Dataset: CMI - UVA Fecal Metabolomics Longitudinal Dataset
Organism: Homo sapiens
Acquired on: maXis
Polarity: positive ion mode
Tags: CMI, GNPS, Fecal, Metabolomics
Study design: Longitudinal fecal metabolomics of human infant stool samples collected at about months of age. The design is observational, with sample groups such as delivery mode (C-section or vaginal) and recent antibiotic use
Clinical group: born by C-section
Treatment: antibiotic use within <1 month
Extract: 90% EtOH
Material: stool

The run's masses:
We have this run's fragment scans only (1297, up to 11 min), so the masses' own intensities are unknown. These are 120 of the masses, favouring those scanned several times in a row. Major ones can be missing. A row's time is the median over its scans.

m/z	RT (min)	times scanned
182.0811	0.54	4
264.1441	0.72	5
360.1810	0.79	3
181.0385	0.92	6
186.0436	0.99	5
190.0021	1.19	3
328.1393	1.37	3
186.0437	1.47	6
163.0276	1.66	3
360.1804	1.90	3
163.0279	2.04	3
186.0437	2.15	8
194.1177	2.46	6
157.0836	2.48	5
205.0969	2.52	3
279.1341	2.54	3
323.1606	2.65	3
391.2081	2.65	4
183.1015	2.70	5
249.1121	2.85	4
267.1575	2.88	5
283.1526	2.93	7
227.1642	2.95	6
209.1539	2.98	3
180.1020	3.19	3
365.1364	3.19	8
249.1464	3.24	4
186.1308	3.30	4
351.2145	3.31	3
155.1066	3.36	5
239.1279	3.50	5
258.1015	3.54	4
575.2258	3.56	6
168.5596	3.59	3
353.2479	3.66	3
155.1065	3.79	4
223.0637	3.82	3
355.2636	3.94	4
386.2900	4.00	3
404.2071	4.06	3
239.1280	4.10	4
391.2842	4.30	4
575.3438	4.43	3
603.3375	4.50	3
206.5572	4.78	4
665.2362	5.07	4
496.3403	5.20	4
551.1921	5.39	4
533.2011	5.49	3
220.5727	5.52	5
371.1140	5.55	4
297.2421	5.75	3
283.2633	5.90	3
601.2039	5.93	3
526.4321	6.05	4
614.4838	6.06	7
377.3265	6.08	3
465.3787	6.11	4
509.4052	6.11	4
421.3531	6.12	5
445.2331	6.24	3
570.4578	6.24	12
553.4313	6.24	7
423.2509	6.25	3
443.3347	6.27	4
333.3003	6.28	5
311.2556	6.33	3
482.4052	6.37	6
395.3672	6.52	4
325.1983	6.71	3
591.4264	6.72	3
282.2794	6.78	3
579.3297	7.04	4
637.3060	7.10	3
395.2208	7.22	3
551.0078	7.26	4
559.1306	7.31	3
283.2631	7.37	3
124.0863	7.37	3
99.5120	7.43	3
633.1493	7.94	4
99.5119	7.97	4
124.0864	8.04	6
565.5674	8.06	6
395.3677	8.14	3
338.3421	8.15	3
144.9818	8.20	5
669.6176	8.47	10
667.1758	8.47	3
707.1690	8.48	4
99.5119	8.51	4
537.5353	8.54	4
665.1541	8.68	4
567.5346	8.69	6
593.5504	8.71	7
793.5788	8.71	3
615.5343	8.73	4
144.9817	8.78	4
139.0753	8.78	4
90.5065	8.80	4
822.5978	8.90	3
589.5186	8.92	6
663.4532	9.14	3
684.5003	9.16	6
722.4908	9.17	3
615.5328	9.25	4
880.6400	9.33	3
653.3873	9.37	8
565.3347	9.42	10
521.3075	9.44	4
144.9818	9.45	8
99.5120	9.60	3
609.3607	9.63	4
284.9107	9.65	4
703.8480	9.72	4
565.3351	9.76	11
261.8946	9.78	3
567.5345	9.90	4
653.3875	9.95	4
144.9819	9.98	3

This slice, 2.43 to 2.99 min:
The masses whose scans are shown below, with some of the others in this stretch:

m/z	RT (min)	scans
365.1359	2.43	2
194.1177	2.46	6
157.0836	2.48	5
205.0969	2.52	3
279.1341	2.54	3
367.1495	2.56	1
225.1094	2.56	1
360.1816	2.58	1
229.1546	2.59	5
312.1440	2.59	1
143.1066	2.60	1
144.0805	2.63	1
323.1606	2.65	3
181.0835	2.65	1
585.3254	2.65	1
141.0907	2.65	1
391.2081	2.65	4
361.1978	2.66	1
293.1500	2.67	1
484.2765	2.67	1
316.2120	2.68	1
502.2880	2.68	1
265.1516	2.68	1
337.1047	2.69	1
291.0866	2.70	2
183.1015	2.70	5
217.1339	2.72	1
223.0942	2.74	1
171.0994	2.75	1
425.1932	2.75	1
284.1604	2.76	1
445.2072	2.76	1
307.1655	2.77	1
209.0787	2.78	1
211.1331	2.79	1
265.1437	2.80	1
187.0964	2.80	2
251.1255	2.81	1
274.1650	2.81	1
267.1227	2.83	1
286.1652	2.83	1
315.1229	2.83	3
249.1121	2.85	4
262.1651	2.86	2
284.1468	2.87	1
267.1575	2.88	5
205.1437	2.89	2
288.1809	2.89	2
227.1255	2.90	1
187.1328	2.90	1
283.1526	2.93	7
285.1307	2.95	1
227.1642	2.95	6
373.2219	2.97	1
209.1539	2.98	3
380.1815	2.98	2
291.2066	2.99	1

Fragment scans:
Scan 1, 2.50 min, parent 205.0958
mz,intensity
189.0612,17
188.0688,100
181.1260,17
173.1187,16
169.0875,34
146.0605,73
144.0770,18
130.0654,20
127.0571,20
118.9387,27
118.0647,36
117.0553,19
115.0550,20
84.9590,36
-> The ion is C11H13N2O2+. This scan alone may not settle the call.

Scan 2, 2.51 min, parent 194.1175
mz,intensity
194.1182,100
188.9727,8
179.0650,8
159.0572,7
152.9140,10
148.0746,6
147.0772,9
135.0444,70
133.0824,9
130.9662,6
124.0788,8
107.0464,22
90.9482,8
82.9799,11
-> The ion is C11H16NO2+.

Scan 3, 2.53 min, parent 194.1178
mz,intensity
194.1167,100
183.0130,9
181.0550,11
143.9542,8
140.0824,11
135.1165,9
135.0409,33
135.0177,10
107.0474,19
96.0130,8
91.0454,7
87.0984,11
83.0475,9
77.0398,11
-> C11H16NO2+; most likely C11H15NO2 as [M+H]+. No structure assigned.

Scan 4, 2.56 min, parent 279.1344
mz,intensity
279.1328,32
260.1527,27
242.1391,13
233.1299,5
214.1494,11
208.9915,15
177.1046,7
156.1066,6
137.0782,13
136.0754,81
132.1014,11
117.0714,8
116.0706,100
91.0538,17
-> [M+H]+ of C14H18N2O4; a weak lead is tyrosyl-proline, NC(Cc1ccc(O)cc1)C(=O)N1CCCC1C(=O)O or something close to it. Confidence 0.58.
Possible structures for C14H18N2O4 [M+H]+ (probability):
  tyrosyl-proline, NC(Cc1ccc(O)cc1)C(=O)N1CCCC1C(=O)O 41%
  none of these 59%
Annotated peaks:
  91.0538 C7H7+
  116.0706 C5H10NO2+
  132.1014 C6H14NO2+
  136.0754 C8H10NO+
  233.1299 C13H17N2O2+
  279.1328 C14H19N2O4+ (precursor)

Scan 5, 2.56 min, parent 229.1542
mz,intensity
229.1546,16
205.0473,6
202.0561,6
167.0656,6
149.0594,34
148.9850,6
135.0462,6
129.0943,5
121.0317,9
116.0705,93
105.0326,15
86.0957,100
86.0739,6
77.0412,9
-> C11H21N2O3+; most likely C11H20N2O3 as [M+H]+. No structure assigned. Confidence 0.85.
Possible structures for C11H20N2O3 [M+H]+ (probability):
  Leucylproline, CC(C)CC(N)C(=O)N1CCCC1C(=O)O 18%
  H-Ile-Pro-OH, CCC(C)C(N)C(=O)N1CCCC1C(=O)O 14%
  none of these 68%
Annotated peaks:
  86.0957 C5H12N+
  105.0326 C7H5O+
  116.0705 C5H10NO2+
  229.1546 C11H21N2O3+ (precursor)

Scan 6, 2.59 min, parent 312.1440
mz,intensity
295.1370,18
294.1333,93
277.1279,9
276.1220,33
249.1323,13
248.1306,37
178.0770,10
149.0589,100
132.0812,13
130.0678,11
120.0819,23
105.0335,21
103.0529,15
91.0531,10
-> C15H22NO6+; most likely C15H21NO6 as [M+H]+. No structure assigned. Confidence 0.93.
Annotated peaks:
  105.0335 C7H5O+
  132.0812 C9H10N+
  149.0589 C9H9O2+
  178.0770 C14H10+•
  276.1220 C15H18NO4+
  294.1333 C15H20NO5+

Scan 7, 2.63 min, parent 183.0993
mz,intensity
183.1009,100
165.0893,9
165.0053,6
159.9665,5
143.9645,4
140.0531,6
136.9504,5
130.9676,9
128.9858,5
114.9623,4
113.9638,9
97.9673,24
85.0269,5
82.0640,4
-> Neutral losses: H2O to 165.0893. No confident formula. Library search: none.

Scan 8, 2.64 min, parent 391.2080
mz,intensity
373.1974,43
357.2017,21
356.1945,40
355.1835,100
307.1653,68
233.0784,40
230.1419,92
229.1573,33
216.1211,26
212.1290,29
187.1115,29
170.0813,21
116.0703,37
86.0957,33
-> C17H31N2O8+; most likely C17H30N2O8 as [M+H]+. No structure assigned. Confidence 0.75.
Annotated peaks:
  86.0957 C5H12N+
  116.0703 C5H10NO2+
  170.0813 C8H12NO3+
  187.1115 C13H15O+
  212.1290 C11H18NO3+
  229.1573 C16H21O+
  230.1419 C14H18N2O+•
  307.1653 C16H23N2O4+
  356.1945 C17H28N2O6+•
  373.1974 C17H29N2O7+

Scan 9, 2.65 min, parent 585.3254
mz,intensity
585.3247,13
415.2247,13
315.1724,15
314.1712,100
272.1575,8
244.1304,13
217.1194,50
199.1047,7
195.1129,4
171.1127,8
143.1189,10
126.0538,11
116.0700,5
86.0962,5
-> C26H45N6O9+; most likely C26H44N6O9 as [M+H]+. No structure assigned. Confidence 0.93.
Possible structures for C26H44N6O9 [M+H]+ (probability):
  CC(N)C(=O)NC(C(=O)NC(C(=O)N1CCCC1C(=O)N1CCCC1C(=O)NC(C(=O)O)C(C)O)C(C)O)C(C)C (in silico) 15%
  none of these 85%
Annotated peaks:
  86.0962 C5H12N+
  116.0700 C5H10NO2+
  126.0538 C4H6N4O+•
  143.1189 C7H15N2O+
  171.1127 C8H15N2O2+
  195.1129 C10H15N2O2+
  199.1047 C4H15N4O5+
  272.1575 C7H22N5O6+
  314.1712 C14H24N3O5+
  415.2247 C23H31N2O5+
  585.3247 C26H45N6O9+ (precursor)

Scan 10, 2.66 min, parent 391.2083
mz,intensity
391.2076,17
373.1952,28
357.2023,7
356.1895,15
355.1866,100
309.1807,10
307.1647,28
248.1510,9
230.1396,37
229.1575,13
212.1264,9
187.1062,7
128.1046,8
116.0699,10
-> C17H31N2O8+; most likely C17H30N2O8 as [M+H]+. No structure assigned. Confidence 0.89. Class: Carboxylic acids and derivatives.
Possible structures for C17H30N2O8 [M+H]+ (probability):
  CC(C)CC(NCC(=O)C(O)C(O)C(O)CO)C(=O)N1CCCC1C(=O)O (in silico) 17%
  CCC(C)C(NCC(=O)C(O)C(O)C(O)CO)C(=O)N1CCCC1C(=O)O (in silico) 3%
  none of these 80%
Annotated peaks:
  116.0699 C5H10NO2+
  229.1575 C16H21O+
  230.1396 C11H20NO4+
  307.1647 C16H23N2O4+
  309.1807 C16H25N2O4+
  355.1866 C17H27N2O6+
  373.1952 C17H29N2O7+
  391.2076 C17H31N2O8+ (precursor)

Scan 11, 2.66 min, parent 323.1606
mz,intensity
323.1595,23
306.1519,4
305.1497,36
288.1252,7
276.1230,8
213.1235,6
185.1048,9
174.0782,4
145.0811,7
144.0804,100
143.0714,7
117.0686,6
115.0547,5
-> C16H23N2O5+; most likely C16H22N2O5 as [M+H]+. No structure assigned. Confidence 0.94.
Possible structures for C16H22N2O5 [M+H]+ (probability):
  OCC1OC(O)C(NCCc2c[nH]c3ccccc23)C(O)C1O (in silico) 12%
  NCCc1cn(C2OC(CO)C(O)C(O)C2O)c2ccccc12 6%
  OCC1OC(NCCc2c[nH]c3ccccc23)C(O)C(O)C1O (in silico) 4%
  none of these 78%
Annotated peaks:
  115.0547 C9H7+
  144.0804 C10H10N+
  213.1235 C10H17N2O3+
  276.1230 C15H18NO4+
  305.1497 C16H21N2O4+
  323.1595 C16H23N2O5+ (precursor)

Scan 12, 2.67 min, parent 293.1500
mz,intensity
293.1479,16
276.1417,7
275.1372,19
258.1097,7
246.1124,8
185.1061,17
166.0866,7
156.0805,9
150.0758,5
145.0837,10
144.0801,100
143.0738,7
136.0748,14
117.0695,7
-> C15H21N2O4+; most likely C15H20N2O4 as [M+H]+. No structure assigned. Confidence 0.84.
Annotated peaks:
  117.0695 C9H9+
  136.0748 C8H10NO+
  144.0801 C10H10N+
  150.0758 C5H12NO4+
  156.0805 C11H10N+
  166.0866 C9H12NO2+
  185.1061 C12H13N2+
  246.1124 C14H16NO3+
  293.1479 C15H21N2O4+ (precursor)

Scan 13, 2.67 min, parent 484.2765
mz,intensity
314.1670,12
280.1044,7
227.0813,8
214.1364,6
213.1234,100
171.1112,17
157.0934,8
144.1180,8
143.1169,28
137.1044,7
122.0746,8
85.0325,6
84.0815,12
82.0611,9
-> The ion is C22H38N5O7+. This ion alone may not settle the call. Confidence 0.96.
Annotated peaks:
  84.0815 C5H10N+
  213.1234 C10H17N2O3+
  227.0813 C13H11N2O2+
  280.1044 C11H14N5O4+
  314.1670 C9H24N5O7+

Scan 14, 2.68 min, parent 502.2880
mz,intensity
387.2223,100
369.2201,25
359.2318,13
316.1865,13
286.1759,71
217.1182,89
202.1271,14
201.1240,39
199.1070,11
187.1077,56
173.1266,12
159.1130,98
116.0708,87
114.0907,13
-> C22H40N5O8+; most likely C22H39N5O8 as [M+H]+. No structure assigned. Confidence 0.97.
Possible structures for C22H39N5O8 [M+H]+ (probability):
  CC(C)C(NC(=O)C(N)CO)C(=O)NC(C(=O)NC(C(=O)N1CCCC1C(=O)O)C(C)O)C(C)C 34%
  none of these 66%
Annotated peaks:
  114.0907 C6H12NO+
  116.0708 C5H10NO2+
  159.1130 C7H15N2O2+
  187.1077 C8H15N2O3+
  199.1070 C9H15N2O3+
  201.1240 C9H17N2O3+
  217.1182 C9H17N2O4+
  286.1759 C13H24N3O4+
  316.1865 C14H26N3O5+
  359.2318 C21H31N2O3+
  387.2223 C17H31N4O6+

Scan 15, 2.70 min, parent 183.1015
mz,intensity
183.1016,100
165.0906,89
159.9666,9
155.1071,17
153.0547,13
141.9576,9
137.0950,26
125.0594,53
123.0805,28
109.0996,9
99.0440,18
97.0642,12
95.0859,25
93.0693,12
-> The ion is C10H15O3+. Confidence 1.00.
Annotated peaks:
  93.0693 C7H9+
  95.0859 C7H11+
  97.0642 C6H9O+
  99.0440 C5H7O2+
  123.0805 C8H11O+
  125.0594 C7H9O2+
  137.0950 C9H13O+
  153.0547 C8H9O3+
  155.1071 C9H15O2+
  165.0906 C10H13O2+
  183.1016 C10H15O3+ (precursor)

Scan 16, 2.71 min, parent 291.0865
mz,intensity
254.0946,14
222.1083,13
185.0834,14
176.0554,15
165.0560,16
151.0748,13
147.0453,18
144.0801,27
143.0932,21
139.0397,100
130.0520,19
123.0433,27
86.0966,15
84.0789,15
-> Low-mass fragments fit 144.0801 C10H10N+, 139.0397 C7H7O3+, 86.0966 C5H12N+. No confident formula. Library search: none.

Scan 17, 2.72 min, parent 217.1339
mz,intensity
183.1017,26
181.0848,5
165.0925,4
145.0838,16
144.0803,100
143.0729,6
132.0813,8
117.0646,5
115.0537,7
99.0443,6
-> C13H17N2O+; most likely C13H16N2O as [M+H]+. No structure assigned. This scan alone may not settle the call. Confidence 0.90.
Possible structures for C13H16N2O [M+H]+ (probability):
  1-[2-(1H-indol-3-yl)ethylamino]propan-2-one, CC(=O)CNCCc1c[nH]c2ccccc12 13%
  N-[2-(1H-indol-3-yl)ethyl]oxetan-3-amine, c1ccc2c(CCNC3COC3)c[nH]c2c1 8%
  C3:0 Tryptamine, CCC(=O)NCCc1c[nH]c2ccccc12 6%
  N-[2-(1H-indol-3-yl)ethyl]-3-methyloxiran-2-amine, CC1OC1NCCc1c[nH]c2ccccc12 5%
  Nb-Acetyl-Nb-methyltryptamine, CC(=O)N(C)CCc1c[nH]c2ccccc12 3%
  none of these 65%
Annotated peaks:
  115.0537 C9H7+
  132.0813 C9H10N+
  144.0803 C10H10N+

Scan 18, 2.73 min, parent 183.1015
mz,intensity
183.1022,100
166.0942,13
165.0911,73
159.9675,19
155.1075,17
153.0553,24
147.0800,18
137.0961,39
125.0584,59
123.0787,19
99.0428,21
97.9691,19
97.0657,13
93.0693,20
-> C10H15O3+; most likely C10H14O3 as [M+H]+. No structure assigned. Confidence 0.81.
Annotated peaks:
  93.0693 C7H9+
  97.0657 C6H9O+
  137.0961 C9H13O+
  147.0800 C10H11O+
  153.0553 C8H9O3+
  155.1075 C9H15O2+
  165.0911 C10H13O2+
  183.1022 C10H15O3+ (precursor)

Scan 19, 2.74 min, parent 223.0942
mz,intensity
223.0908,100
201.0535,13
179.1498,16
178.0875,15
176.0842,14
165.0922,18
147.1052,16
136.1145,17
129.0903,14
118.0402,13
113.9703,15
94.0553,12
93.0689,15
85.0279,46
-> Low-mass fragments fit 85.0279 C4H5O2+. No confident formula. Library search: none.

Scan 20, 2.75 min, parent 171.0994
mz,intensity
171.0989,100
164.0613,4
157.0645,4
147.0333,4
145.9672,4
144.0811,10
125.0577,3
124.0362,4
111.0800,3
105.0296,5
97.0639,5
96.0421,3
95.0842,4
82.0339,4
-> Neutral losses: C2H6O to 125.0577. No confident formula. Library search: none.

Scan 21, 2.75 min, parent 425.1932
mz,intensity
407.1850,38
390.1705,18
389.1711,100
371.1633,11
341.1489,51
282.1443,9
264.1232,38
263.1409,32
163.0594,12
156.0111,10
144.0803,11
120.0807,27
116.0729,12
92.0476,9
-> C20H29N2O8+; most likely C20H28N2O8 as [M+H]+. No structure assigned. Confidence 0.95. Class: Carboxylic acids and derivatives.
Possible structures for C20H28N2O8 [M+H]+ (probability):
  O=C(CNC(Cc1ccccc1)C(=O)N1CCCC1C(=O)O)C(O)C(O)C(O)CO (in silico) 11%
  O=C(O)C1CCCN1C(=O)C(Cc1ccccc1)NCC1(O)OC(CO)C(O)C1O (in silico) 4%
  none of these 85%
Annotated peaks:
  120.0807 C8H10N+
  144.0803 C10H10N+
  163.0594 C6H11O5+
  264.1232 C14H18NO4+
  341.1489 C19H21N2O4+
  389.1711 C20H25N2O6+

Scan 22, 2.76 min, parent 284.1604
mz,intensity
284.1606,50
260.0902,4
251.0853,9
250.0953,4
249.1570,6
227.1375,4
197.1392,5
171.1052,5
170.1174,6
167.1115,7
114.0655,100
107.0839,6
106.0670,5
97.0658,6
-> Low-mass fragments fit 114.0655 C4H8N3O+, 97.0658 C6H9O+. No confident formula. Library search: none.

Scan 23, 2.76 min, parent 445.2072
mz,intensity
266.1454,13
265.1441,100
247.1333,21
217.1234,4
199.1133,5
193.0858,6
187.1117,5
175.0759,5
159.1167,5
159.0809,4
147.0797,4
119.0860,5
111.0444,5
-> [M+H]+ of C21H32O10; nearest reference C1OC2(C)CC(OC3OC(CO)C(O)C(O)C3O)CC1(C)C2(O)C=CC(C)=CC(=O)O, or a close isomer.
Annotated peaks:
  111.0444 C6H7O2+
  119.0860 C9H11+
  147.0797 C10H11O+
  159.0809 C11H11O+
  159.1167 C12H15+
  175.0759 C11H11O2+
  187.1117 C13H15O+
  193.0858 C11H13O3+
  217.1234 C14H17O2+
  247.1333 C15H19O3+
  265.1441 C15H21O4+

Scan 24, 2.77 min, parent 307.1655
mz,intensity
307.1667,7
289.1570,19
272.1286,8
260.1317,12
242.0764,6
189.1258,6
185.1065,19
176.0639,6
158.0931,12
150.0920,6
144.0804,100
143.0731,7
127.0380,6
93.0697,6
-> C16H23N2O4+; most likely C16H22N2O4 as [M+H]+. No structure assigned. Confidence 0.72.
Annotated peaks:
  93.0697 C7H9+
  127.0380 C6H7O3+
  144.0804 C10H10N+
  150.0920 C9H12NO+
  185.1065 C12H13N2+
  272.1286 C16H18NO3+
  307.1667 C16H23N2O4+ (precursor)

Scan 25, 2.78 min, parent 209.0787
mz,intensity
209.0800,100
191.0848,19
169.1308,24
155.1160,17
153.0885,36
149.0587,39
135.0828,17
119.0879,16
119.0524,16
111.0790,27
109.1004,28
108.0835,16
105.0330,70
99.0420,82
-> Low-mass fragments fit 109.1004 C8H13+. No confident formula. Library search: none.

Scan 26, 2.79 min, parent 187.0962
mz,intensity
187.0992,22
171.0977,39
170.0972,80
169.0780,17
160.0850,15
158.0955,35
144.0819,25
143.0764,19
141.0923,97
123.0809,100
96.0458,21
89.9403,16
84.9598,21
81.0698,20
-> C9H15O4+; most likely C9H14O4 as [M+H]+. No structure assigned. Much of the strong signal is not assigned to this ion.

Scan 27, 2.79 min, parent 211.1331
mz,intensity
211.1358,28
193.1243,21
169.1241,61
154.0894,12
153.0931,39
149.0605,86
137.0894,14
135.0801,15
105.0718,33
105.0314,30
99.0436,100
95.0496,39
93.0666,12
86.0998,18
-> The ion is C12H19O3+. This scan alone may not settle the call.

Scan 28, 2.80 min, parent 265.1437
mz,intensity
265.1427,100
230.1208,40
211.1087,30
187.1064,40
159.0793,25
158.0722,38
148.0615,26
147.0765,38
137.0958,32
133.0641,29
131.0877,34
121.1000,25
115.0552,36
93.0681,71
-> C15H21O4+; most likely C15H20O4 as [M+H]+. No structure assigned. Much of the strong signal is not assigned to this ion.

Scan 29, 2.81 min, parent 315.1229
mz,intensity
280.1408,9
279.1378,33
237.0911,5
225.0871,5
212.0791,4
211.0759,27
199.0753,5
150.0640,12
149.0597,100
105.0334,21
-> [M+H]+ of C18H18O5; a weak lead is Diethylene glycol dibenzoate, O=C(OCCOCCOC(=O)c1ccccc1)c1ccccc1 or something close to it. Confidence 0.59.
Possible structures for C18H18O5 [M+H]+ (probability):
  Diethylene glycol dibenzoate, O=C(OCCOCCOC(=O)c1ccccc1)c1ccccc1 35%
  none of these 65%
Annotated peaks:
  105.0334 C7H5O+
  149.0597 C9H9O2+
  199.0753 C13H11O2+
  211.0759 C14H11O2+
  237.0911 C16H13O2+

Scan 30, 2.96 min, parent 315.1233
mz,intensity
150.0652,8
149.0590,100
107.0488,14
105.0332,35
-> Likely Diethylene glycol dibenzoate, O=C(OCCOCCOC(=O)c1ccccc1)c1ccccc1 or a close isomer (C18H18O5, [M+H]+). Confidence 0.80. Class: Benzene and substituted derivatives.
Possible structures for C18H18O5 [M+H]+ (probability):
  Diethylene glycol dibenzoate, O=C(OCCOCCOC(=O)c1ccccc1)c1ccccc1 34%
  none of these 66%
Annotated peaks:
  105.0332 C7H5O+
  107.0488 C7H7O+
  149.0590 C9H9O2+

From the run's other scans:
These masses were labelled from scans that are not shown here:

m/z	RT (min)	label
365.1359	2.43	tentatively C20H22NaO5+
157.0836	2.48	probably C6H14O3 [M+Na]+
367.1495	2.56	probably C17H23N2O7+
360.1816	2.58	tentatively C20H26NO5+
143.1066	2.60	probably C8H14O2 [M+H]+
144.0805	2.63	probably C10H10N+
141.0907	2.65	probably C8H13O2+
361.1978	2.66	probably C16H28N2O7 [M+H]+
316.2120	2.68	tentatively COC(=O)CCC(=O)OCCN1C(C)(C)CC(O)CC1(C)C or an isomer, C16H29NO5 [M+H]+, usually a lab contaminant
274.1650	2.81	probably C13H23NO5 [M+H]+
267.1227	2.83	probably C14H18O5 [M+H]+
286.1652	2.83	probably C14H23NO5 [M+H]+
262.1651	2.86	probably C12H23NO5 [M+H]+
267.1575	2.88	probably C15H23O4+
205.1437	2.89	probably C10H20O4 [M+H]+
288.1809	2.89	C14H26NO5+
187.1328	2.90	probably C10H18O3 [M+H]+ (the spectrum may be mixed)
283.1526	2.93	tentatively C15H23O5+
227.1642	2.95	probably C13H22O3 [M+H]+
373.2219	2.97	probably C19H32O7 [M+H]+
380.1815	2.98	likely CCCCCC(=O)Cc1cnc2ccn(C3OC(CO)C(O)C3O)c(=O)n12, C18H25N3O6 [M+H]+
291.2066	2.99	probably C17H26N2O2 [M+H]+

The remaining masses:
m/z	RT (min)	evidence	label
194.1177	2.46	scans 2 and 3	probably C11H15NO2 [M+H]+
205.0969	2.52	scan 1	probably C11H13N2O2+
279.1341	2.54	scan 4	tentatively tyrosyl-proline or an isomer, C14H18N2O4 [M+H]+
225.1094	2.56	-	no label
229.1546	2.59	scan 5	probably C11H20N2O3 [M+H]+
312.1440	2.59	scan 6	probably C15H21NO6 [M+H]+
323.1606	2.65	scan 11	probably C16H22N2O5 [M+H]+
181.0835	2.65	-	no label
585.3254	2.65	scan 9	probably C26H44N6O9 [M+H]+
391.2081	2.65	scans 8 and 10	probably C17H30N2O8 [M+H]+
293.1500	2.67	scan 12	probably C15H20N2O4 [M+H]+
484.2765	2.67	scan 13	probably C22H38N5O7+
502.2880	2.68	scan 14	probably C22H39N5O8 [M+H]+
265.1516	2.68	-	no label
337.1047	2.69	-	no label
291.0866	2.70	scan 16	no label
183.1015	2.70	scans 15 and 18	probably C10H14O3 [M+H]+
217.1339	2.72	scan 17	probably C13H16N2O [M+H]+
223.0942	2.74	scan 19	no label
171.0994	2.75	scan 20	no label
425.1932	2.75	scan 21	probably C20H28N2O8 [M+H]+
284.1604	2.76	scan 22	no label
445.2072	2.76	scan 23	tentatively CC(C=CC1(O)C2(C)COC1(C)CC(OC1OC(CO)C(O)C(O)C1O)C2)=CC(=O)O or an isomer, C21H32O10 [M+H]+
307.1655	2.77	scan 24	probably C16H22N2O4 [M+H]+
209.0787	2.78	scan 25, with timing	probably [M+Na]+ of the molecule that gives 187.0964 (C9H14O4)
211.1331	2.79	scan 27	probably C12H19O3+
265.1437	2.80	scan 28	probably C15H20O4 [M+H]+ (the spectrum may be mixed)
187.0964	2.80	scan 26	probably C9H14O4 [M+H]+ (the spectrum may be mixed)
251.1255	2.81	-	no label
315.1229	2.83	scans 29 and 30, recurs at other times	likely Diethylene glycol dibenzoate or an isomer, C18H18O5 [M+H]+, usually a lab contaminant (perhaps background, or a peak's tail)
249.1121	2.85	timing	probably [M+H-H2O]+ of the molecule that gives 267.1227 (C14H18O5)
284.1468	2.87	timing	probably [M+Na]+ of the molecule that gives 262.1651 (C12H23NO5)
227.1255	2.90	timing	probably [M+Na]+ of the molecule that gives 205.1437 (C10H20O4)
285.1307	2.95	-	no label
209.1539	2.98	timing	probably [M+H-H2O]+ of the molecule that gives 227.1642 (C13H22O3)

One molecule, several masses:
- At 2.80 min, 2 masses probably come from one molecule, C9H14O4: 187.0964 [M+H]+ and 209.0787 [M+Na]+.
- At 2.83 min, 2 masses probably come from one molecule, C14H18O5: 267.1227 [M+H]+ and 249.1121 [M+H-H2O]+.
- At 2.86 min, 2 masses probably come from one molecule, C12H23NO5: 262.1651 [M+H]+ and 284.1468 [M+Na]+.
- At 2.89 min, 2 masses probably come from one molecule, C10H20O4: 205.1437 [M+H]+ and 227.1255 [M+Na]+.
- At 2.95 min, 2 masses probably come from one molecule, C13H22O3: 227.1642 [M+H]+ and 209.1539 [M+H-H2O]+.